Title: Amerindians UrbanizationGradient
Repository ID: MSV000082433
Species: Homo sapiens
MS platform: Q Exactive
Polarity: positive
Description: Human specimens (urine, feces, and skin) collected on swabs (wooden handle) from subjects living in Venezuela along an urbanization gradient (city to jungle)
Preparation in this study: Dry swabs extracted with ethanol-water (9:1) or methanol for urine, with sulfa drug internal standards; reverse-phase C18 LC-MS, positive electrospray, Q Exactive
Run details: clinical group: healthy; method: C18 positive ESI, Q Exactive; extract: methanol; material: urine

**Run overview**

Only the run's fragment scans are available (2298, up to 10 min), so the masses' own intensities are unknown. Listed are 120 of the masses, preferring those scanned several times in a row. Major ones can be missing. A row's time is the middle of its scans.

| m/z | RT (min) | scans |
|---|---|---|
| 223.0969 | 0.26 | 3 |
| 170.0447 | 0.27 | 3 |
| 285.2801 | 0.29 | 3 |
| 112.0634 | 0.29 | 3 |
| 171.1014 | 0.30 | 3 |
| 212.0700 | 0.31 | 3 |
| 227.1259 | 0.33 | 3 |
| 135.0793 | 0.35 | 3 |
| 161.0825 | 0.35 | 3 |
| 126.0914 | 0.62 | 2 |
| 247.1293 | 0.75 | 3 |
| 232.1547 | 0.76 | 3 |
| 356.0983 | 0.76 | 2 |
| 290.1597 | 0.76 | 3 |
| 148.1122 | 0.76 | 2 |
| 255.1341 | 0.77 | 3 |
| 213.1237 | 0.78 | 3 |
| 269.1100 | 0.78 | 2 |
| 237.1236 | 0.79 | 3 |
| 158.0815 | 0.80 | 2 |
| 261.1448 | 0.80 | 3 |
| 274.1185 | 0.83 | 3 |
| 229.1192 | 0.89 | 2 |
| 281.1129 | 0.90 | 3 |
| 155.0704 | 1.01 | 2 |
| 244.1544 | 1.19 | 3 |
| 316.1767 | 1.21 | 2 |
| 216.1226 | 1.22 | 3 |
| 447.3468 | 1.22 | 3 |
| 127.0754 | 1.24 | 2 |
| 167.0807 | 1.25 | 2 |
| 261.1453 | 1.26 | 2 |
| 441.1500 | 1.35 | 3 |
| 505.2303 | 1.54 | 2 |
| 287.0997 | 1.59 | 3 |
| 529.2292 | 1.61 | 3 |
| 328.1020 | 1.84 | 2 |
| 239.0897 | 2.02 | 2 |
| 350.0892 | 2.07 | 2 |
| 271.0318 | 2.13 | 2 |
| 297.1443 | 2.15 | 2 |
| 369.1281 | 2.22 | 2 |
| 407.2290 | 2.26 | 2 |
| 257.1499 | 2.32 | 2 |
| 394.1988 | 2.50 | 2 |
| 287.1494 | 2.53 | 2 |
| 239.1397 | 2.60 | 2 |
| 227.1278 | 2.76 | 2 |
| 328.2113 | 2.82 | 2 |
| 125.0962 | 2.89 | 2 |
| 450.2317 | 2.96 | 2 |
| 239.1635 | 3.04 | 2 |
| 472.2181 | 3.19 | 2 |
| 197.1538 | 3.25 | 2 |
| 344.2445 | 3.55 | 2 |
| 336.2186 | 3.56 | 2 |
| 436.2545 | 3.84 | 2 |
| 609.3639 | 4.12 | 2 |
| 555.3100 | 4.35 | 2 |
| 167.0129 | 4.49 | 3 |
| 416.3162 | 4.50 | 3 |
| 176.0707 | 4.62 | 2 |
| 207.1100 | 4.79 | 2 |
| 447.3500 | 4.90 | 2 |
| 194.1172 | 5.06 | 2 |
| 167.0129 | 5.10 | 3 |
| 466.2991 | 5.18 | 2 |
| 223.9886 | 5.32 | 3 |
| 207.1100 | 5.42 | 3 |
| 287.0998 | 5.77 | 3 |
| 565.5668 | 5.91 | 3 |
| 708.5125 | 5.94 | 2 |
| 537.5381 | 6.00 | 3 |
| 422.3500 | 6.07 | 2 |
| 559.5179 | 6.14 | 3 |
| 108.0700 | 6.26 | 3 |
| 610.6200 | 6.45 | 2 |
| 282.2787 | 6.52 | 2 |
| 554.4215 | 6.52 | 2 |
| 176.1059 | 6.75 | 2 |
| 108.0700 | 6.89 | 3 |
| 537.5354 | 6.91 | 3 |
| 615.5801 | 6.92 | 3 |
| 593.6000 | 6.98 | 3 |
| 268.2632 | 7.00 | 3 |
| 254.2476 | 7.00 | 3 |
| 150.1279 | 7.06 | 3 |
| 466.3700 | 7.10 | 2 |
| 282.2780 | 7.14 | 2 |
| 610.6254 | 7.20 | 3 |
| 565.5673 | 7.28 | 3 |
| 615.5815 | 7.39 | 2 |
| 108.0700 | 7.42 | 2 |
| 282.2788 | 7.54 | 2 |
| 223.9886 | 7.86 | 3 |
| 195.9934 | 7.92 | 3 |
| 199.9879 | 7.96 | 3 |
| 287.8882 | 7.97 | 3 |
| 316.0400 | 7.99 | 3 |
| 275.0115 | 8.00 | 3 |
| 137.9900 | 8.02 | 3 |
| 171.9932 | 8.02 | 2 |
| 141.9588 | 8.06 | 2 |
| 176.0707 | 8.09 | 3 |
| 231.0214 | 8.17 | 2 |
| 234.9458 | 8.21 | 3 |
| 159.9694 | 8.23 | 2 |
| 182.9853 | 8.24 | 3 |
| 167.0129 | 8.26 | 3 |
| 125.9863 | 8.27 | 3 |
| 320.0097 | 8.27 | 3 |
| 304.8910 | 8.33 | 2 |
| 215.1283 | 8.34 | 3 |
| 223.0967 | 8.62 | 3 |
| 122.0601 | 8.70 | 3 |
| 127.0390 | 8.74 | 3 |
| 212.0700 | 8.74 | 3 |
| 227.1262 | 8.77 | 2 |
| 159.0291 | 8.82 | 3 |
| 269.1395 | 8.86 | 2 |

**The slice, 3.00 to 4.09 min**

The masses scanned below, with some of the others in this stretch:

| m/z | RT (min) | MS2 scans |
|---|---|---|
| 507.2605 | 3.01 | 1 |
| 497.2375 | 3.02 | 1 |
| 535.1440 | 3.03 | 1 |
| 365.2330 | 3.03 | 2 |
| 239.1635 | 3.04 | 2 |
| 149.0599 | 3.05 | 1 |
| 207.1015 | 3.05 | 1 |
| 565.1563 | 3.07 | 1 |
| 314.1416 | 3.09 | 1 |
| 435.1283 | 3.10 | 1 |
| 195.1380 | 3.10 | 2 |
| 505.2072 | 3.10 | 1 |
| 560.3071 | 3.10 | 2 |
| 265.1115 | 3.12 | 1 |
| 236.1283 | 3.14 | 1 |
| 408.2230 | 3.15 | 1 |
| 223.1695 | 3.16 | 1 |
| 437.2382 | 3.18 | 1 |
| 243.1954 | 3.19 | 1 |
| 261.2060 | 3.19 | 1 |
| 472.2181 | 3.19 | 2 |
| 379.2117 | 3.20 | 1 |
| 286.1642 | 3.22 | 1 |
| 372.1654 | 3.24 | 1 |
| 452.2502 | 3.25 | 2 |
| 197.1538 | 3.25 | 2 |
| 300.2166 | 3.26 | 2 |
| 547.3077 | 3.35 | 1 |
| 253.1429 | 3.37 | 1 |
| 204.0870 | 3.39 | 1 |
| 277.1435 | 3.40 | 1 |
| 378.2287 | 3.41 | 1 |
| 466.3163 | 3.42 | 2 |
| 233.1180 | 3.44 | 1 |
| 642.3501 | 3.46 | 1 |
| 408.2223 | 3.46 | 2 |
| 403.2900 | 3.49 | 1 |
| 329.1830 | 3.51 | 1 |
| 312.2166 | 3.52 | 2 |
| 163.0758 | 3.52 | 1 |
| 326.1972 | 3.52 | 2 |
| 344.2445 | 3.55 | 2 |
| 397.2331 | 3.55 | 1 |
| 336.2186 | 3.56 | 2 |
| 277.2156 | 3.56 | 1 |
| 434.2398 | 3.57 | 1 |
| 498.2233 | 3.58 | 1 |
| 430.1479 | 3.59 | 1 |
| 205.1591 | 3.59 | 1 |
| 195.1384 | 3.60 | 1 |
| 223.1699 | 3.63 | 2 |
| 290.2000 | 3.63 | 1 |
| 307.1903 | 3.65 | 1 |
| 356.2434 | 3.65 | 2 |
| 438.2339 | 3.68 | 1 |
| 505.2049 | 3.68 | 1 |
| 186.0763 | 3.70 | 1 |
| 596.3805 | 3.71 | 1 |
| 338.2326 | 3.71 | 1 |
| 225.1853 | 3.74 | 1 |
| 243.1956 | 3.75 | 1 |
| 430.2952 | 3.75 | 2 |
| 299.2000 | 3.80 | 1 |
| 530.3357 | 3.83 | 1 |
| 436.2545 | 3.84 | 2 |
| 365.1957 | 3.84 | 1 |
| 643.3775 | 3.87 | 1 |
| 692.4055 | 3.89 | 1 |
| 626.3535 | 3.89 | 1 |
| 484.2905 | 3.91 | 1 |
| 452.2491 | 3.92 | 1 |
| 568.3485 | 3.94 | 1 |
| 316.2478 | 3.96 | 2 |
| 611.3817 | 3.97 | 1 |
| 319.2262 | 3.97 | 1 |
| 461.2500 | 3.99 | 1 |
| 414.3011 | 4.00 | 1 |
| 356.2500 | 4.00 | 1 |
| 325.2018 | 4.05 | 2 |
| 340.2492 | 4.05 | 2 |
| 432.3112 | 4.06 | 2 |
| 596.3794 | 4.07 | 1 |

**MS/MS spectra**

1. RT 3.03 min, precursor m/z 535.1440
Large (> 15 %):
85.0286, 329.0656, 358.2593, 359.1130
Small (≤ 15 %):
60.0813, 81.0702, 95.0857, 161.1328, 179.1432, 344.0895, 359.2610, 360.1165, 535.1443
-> Ion C25H27O13+, likely [M+H]+ of C25H26O13; structure open. Class: Flavonoids.

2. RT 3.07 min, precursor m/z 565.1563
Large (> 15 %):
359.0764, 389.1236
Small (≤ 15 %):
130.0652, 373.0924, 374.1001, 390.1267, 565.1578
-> Ion C26H29O14+, likely [M+H]+ of C26H28O14; structure open. Class: Flavonoids.

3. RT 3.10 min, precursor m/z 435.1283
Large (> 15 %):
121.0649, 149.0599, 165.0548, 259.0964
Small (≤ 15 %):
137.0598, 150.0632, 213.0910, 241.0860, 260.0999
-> Ion C21H23O10+, likely [M+H]+ of C21H22O10; structure open.
Candidates for C21H22O10 [M+H]+, with the chance of each: CC(C(=O)c1ccc(OC2OC(C(=O)O)C(O)C(O)C2O)cc1O)c1ccc(O)cc1: 0.23; something else: 0.77

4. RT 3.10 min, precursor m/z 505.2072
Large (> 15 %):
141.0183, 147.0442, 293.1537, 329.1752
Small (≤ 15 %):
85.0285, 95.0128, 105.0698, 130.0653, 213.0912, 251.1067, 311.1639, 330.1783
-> Ion C26H33O10+, likely [M+H]+ of C26H32O10; structure open.

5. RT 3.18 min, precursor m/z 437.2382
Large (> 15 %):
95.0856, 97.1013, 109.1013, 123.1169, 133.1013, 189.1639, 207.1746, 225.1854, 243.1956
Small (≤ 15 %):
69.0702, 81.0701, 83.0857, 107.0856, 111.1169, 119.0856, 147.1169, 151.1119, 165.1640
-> Fragment formulas: 207.1746 C14H23O+, 189.1639 C14H21+. Ion C20H37O10+, likely [M+H]+ of C20H36O10; structure open. Class: Fatty Acyls.

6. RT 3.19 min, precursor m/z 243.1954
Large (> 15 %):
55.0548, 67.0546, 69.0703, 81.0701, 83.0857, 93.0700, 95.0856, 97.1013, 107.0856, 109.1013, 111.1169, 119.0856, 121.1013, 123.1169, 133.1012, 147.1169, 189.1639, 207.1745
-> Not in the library, but it fragments like 16-hydroxypalmitic acid (O=C(O)CCCCCCCCCCCCCCCO) offset by -30.0470 = -C2H6. Formula C14H26O3, [M+H]+. Treat the relationship as a lead only.

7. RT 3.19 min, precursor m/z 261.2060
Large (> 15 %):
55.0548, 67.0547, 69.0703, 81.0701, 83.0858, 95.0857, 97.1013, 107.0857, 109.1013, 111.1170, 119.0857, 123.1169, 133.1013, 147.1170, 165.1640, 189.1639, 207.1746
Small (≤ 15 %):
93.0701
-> Ion C14H29O4+, likely [M+H]+ of C14H28O4; structure open.

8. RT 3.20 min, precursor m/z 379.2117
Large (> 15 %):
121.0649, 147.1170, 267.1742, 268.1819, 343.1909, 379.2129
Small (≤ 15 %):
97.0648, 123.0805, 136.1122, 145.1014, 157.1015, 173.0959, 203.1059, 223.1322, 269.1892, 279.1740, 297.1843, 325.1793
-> Ion C21H31O6+, likely [M+H]+ of C21H30O6; structure open. Class: Steroids and steroid derivatives.
Candidates for C21H30O6 [M+H]+, with the chance of each: CC12CCC(=O)C=C1CCC1C2C(O)CC2(C)C1CCC2(O)C(=O)C(O)O: 0.23; CC12CCC(=O)C=C1CCC1C2C(O)CC23COC(O)(CO)C2(O)CCC13: 0.08; 18-hydroxycortisol, CC12CCC(=O)C=C1CCC1C2C(O)CC2(CO)C1CCC2(O)C(=O)CO: 0.05; CC12CCC(=O)C=C1CCC1C2C(O)(O)CC2(C)C1CCC2(O)C(=O)CO: 0.04; CC12CCC(=O)C=C1CCC1C2C(O)CC2(C)C(O)(C(=O)CO)CCC12O: 0.03; something else: 0.57

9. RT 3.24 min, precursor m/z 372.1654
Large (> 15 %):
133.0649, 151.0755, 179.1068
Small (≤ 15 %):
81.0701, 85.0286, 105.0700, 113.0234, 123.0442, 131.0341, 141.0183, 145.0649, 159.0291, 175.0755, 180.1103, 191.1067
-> Peaks explained: 179.1068 C11H15O2+, 151.0755 C9H11O2+, 133.0649 C9H9O+, 123.0442 C7H7O2+. Ion C17H26NO8+, likely [M+NH4]+ of C17H22O8; structure open. Class: Organooxygen compounds.

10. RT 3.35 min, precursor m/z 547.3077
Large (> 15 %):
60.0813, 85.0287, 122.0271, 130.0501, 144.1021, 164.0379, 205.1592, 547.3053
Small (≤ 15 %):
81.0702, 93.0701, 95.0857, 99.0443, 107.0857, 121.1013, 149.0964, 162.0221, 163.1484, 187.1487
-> Fragments with one fitting formula: 163.1484 C12H19+, 144.1021 C7H14NO2+, 130.0501 C5H8NO3+, 85.0287 C4H5O2+, 60.0813 C3H10N+. Often a marker: 85.0287 (the acylcarnitine marker); isomers are possible. No confident formula. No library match.

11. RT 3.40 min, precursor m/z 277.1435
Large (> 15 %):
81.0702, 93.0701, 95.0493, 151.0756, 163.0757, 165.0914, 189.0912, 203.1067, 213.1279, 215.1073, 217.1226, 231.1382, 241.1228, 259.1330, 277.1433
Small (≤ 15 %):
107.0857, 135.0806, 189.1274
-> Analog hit: artemisinin | CC1CCC2C(C)C(=O)OC3OC4(C)CCC1C32OO4 | [M+H-H2O]+ | delta +12.0000 | +C. That gives C16H21O4+. Treat the relationship as a lead only.

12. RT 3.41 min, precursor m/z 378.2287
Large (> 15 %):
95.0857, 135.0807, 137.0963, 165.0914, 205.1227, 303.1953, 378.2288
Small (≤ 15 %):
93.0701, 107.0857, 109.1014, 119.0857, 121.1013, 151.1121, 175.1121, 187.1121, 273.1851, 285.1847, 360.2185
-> The ion is C21H32NO5+. Class: Carboxylic acids and derivatives.

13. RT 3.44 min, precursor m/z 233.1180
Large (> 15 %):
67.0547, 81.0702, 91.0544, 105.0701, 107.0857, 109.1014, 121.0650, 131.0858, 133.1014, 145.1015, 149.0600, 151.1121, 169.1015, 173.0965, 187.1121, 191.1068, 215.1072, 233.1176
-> Assigned product ions: 215.1072 C14H15O2+, 187.1121 C13H15O+, 109.1014 C8H13+. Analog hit: 12,15-dihydroxy-7-methyl-8-oxabicyclo[11.3.0]hexadeca-2,10-dien-9-one | CC1CCCC=CC2CC(O)CC2C(O)C=CC(=O)O1 | [M+H-H2O]+ | delta -30.0470 | -C2H6. That gives C14H17O3+. The scaffold is a hypothesis.

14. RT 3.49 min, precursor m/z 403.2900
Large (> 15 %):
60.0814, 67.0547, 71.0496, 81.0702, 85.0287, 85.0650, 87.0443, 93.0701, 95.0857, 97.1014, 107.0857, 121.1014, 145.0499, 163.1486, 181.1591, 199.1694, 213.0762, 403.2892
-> Fragments with one fitting formula: 163.1486 C12H19+, 121.1014 C9H13+, 85.0287 C4H5O2+, 71.0496 C4H7O+, 60.0814 C3H10N+. Often a marker: 85.0287 (the acylcarnitine marker); isomers are possible. No confident formula. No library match.

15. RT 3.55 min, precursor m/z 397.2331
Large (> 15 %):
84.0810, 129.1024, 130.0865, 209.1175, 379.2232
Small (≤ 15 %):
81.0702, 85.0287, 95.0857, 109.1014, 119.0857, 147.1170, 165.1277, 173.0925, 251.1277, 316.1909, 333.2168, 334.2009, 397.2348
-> Peaks explained: 379.2232 C20H31N2O5+, 209.1175 C12H17O3+, 165.1277 C11H17O+, 130.0865 C6H12NO2+, 129.1024 C6H13N2O+, 84.0810 C5H10N+. Ion C20H33N2O6+, likely [M+H]+ of C20H32N2O6; structure open.

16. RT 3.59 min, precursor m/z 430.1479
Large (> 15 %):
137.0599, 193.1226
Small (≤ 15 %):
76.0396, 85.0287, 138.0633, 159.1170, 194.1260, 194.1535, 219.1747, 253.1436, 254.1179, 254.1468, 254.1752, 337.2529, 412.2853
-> Formula candidates: C17H24N3O10+, score 0.08. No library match.

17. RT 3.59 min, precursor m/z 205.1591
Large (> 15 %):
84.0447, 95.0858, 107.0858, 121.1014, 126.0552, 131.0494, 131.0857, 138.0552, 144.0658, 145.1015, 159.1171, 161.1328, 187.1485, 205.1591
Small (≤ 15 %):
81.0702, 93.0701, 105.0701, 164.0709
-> The ion is C14H21O+.

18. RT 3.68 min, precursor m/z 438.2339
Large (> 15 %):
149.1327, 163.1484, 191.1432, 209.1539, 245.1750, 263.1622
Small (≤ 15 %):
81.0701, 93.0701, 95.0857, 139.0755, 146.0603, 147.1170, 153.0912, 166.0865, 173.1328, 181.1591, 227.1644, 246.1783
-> Fragments: 245.1750 C13H25O4+, 209.1539 C13H21O2+, 191.1432 C13H19O+, 173.1328 C13H17+, 163.1484 C12H19+, 149.1327 C11H17+. Ion C19H36NO10+, likely [M+NH4]+ of C19H32O10; structure open.

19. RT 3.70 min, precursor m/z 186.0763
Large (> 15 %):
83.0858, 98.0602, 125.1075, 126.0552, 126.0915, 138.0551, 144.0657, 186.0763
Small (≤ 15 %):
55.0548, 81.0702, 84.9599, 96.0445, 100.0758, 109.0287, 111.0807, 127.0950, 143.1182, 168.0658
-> Neutral losses: H2O to 168.0658, C2H2O to 144.0657, C2H4O2 to 126.0552. Ion C8H12NO4+, likely [M+H-2H2O]+ of C8H15NO6; structure open.
Candidates, with the chance of each: N-acetylglucosamine, CC(=O)NC1C(O)OC(CO)C(O)C1O as [M+H-2H2O]+: 0.14; CC(=O)NC1C2OCC(O2)C(O)C1O as [M+H-H2O]+: 0.04; something else: 0.82

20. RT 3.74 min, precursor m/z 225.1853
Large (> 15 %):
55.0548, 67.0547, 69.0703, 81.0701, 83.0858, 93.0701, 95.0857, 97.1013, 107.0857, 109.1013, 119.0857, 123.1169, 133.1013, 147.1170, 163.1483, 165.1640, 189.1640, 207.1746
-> The ion is C14H25O2+.

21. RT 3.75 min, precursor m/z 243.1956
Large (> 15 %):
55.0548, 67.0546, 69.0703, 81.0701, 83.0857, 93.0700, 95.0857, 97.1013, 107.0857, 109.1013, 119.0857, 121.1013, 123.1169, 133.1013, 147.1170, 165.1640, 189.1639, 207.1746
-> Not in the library, but it fragments like 16-hydroxypalmitic acid (O=C(O)CCCCCCCCCCCCCCCO) offset by -30.0470 = -C2H6. So [M+H]+ of C14H26O3. The formula is firmer than the structure.

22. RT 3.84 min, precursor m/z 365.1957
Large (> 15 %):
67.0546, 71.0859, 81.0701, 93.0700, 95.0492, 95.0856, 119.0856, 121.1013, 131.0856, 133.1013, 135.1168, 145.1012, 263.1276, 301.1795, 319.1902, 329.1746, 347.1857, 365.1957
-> Assigned ions: 347.1857 C20H27O5+, 95.0492 C6H7O+. The ion is C20H29O6+.

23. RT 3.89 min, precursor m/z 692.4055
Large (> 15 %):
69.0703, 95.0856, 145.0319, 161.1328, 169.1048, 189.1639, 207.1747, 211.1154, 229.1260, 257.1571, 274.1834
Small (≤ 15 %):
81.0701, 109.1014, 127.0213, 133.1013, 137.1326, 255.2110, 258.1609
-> Fragments with one fitting formula: 161.1328 C12H17+, 137.1326 C10H17+, 95.0856 C7H11+, 81.0701 C6H9+, 69.0703 C5H9+. No confident formula. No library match.

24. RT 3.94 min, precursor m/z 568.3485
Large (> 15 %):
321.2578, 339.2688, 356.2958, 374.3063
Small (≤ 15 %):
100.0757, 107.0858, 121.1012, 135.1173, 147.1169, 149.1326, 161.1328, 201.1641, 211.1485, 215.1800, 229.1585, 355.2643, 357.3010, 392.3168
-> Ion C30H50NO9+, likely [M+H]+ of C30H49NO9; structure open. Class: Steroids and steroid derivatives.
Candidates for C30H49NO9 [M+H]+, with the chance of each: CC(CCC(N)=O)C1CCC2C3CCC4CC(OC5OC(C(=O)O)C(O)C(O)C5O)CCC4(C)C3CC(O)C12C (in silico): 0.20; something else: 0.80

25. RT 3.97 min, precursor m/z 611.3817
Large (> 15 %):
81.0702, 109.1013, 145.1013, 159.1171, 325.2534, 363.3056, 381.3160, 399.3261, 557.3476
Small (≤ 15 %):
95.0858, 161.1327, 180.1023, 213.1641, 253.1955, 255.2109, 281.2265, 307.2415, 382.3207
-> Fragments: 399.3261 C27H43O2+, 381.3160 C27H41O+, 325.2534 C23H33O+, 109.1013 C8H13+. The ion is C33H55O10+. Class: Steroids and steroid derivatives.

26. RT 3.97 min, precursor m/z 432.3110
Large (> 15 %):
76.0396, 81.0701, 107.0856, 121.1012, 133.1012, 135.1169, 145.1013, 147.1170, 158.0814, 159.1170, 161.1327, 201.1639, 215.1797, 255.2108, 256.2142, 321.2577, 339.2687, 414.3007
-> The ion is C26H42NO4+. Class: Steroids and steroid derivatives.

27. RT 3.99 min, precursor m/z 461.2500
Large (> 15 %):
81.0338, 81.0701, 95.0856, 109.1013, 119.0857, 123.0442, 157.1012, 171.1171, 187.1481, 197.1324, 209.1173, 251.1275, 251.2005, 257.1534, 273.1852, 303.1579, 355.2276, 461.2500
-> Fragments with one fitting formula: 171.1171 C13H15+, 109.1013 C8H13+, 95.0856 C7H11+, 81.0701 C6H9+, 81.0338 C5H5O+. Formula candidates: C21H37N2O9+, score 0.48; C24H38NaO7+, score 0.11. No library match.

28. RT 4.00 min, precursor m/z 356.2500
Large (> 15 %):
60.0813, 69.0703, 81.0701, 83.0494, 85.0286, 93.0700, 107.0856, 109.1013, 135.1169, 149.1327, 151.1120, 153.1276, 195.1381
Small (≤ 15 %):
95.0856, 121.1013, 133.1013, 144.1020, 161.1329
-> Fragments with one fitting formula: 153.1276 C10H17O+, 151.1120 C10H15O+, 85.0286 C4H5O2+, 83.0494 C5H7O+, 60.0813 C3H10N+. Often a marker: 85.0286 (the acylcarnitine marker); isomers are possible. No confident formula. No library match.

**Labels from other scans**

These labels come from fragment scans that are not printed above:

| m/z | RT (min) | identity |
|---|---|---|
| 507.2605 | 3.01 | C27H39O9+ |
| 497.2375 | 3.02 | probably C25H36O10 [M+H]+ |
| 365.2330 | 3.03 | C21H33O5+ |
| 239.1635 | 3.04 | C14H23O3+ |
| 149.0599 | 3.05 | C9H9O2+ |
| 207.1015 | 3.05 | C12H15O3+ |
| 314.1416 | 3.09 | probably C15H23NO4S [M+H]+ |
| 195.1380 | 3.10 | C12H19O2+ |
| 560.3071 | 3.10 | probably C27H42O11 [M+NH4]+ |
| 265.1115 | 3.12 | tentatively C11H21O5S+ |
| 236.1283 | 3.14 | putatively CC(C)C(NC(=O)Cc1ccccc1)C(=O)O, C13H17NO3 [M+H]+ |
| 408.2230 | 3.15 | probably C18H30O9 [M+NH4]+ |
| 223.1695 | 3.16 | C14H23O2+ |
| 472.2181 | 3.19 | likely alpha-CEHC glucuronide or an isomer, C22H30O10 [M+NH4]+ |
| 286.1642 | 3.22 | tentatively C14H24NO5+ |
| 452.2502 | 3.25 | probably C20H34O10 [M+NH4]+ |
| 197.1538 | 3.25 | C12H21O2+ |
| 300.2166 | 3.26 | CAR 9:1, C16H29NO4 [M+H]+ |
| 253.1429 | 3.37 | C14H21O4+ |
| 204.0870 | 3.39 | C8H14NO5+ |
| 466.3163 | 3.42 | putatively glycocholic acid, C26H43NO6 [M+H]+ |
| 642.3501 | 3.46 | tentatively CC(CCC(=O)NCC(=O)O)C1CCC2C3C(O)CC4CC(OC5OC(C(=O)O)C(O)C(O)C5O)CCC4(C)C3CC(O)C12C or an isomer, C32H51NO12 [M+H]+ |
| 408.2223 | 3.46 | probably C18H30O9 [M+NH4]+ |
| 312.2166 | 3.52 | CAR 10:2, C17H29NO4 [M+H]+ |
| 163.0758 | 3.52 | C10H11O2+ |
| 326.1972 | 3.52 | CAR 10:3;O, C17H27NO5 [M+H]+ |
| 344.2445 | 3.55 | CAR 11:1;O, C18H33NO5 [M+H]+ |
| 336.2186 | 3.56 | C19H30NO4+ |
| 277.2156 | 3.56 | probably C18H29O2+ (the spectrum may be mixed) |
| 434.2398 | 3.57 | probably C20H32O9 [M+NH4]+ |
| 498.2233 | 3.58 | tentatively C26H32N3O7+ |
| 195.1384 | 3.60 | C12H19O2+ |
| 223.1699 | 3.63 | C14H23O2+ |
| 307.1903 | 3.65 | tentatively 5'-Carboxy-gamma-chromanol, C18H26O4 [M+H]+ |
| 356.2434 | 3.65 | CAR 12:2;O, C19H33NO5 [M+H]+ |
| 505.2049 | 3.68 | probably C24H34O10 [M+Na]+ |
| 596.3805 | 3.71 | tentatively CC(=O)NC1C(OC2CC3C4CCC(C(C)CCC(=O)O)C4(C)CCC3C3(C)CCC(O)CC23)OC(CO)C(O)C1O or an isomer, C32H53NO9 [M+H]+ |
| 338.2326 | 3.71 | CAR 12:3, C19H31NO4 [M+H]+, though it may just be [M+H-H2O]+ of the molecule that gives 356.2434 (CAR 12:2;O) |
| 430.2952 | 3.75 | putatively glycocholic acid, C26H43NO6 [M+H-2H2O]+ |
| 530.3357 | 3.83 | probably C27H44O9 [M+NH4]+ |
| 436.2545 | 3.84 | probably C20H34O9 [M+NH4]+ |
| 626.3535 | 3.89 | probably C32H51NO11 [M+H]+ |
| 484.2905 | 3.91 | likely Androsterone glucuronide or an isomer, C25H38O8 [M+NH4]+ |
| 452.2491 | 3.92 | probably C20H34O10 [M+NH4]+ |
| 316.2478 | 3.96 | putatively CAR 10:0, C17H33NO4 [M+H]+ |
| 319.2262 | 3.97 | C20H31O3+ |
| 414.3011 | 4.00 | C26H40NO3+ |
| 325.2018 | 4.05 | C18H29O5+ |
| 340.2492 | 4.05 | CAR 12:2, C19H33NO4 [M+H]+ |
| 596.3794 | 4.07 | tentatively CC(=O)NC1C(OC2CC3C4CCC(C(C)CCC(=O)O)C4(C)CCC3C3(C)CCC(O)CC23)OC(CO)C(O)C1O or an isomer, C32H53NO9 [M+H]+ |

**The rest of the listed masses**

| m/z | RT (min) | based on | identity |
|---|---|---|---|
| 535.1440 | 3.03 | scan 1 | probably C25H26O13 [M+H]+ |
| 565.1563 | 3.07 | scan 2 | probably C26H28O14 [M+H]+ |
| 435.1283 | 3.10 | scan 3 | probably C21H22O10 [M+H]+ |
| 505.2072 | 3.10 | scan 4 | probably C26H32O10 [M+H]+ |
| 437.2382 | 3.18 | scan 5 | probably C20H36O10 [M+H]+ |
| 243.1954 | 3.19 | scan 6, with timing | probably [M+H-H2O]+ of the molecule that gives 261.2060 (C14H28O4) |
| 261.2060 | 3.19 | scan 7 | probably C14H28O4 [M+H]+ |
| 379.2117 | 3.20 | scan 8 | probably C21H30O6 [M+H]+ |
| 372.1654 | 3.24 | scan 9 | probably C17H22O8 [M+NH4]+ |
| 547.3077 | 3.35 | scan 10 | unassigned |
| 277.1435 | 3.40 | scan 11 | C16H21O4+ |
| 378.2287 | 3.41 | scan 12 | C21H32NO5+ |
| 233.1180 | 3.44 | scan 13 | C14H17O3+ |
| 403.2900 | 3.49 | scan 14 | unassigned |
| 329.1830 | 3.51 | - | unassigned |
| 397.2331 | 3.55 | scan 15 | probably C20H32N2O6 [M+H]+ |
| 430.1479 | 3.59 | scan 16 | unassigned |
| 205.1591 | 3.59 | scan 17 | C14H21O+ |
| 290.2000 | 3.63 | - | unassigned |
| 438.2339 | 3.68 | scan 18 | probably C19H32O10 [M+NH4]+ |
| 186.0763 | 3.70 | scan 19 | probably C8H15NO6 [M+H-2H2O]+ |
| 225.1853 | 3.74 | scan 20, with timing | probably [M+H-H2O]+ of the molecule that gives 243.1956 (C14H26O3) |
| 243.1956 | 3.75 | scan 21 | probably C14H26O3 [M+H]+ |
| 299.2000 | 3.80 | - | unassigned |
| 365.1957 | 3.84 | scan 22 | C20H29O6+ |
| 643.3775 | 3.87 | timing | probably [M+NH4]+ of the molecule that gives 626.3535 (C32H51NO11) |
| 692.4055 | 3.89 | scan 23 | unassigned |
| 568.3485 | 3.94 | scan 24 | probably C30H49NO9 [M+H]+ |
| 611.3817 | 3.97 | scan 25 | C33H55O10+ |
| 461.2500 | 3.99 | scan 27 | unassigned |
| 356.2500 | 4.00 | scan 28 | unassigned |
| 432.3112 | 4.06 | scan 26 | C26H42NO4+ |

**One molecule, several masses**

- At 3.19 min, 2 masses probably come from one molecule, C14H28O4: 261.2060 [M+H]+ and 243.1954 [M+H-H2O]+.
- At 3.75 min, 2 masses probably come from one molecule, C14H26O3: 243.1956 [M+H]+ and 225.1853 [M+H-H2O]+.
- At 3.89 min, 2 masses probably come from one molecule, C32H51NO11: 626.3535 [M+H]+ and 643.3775 [M+NH4]+.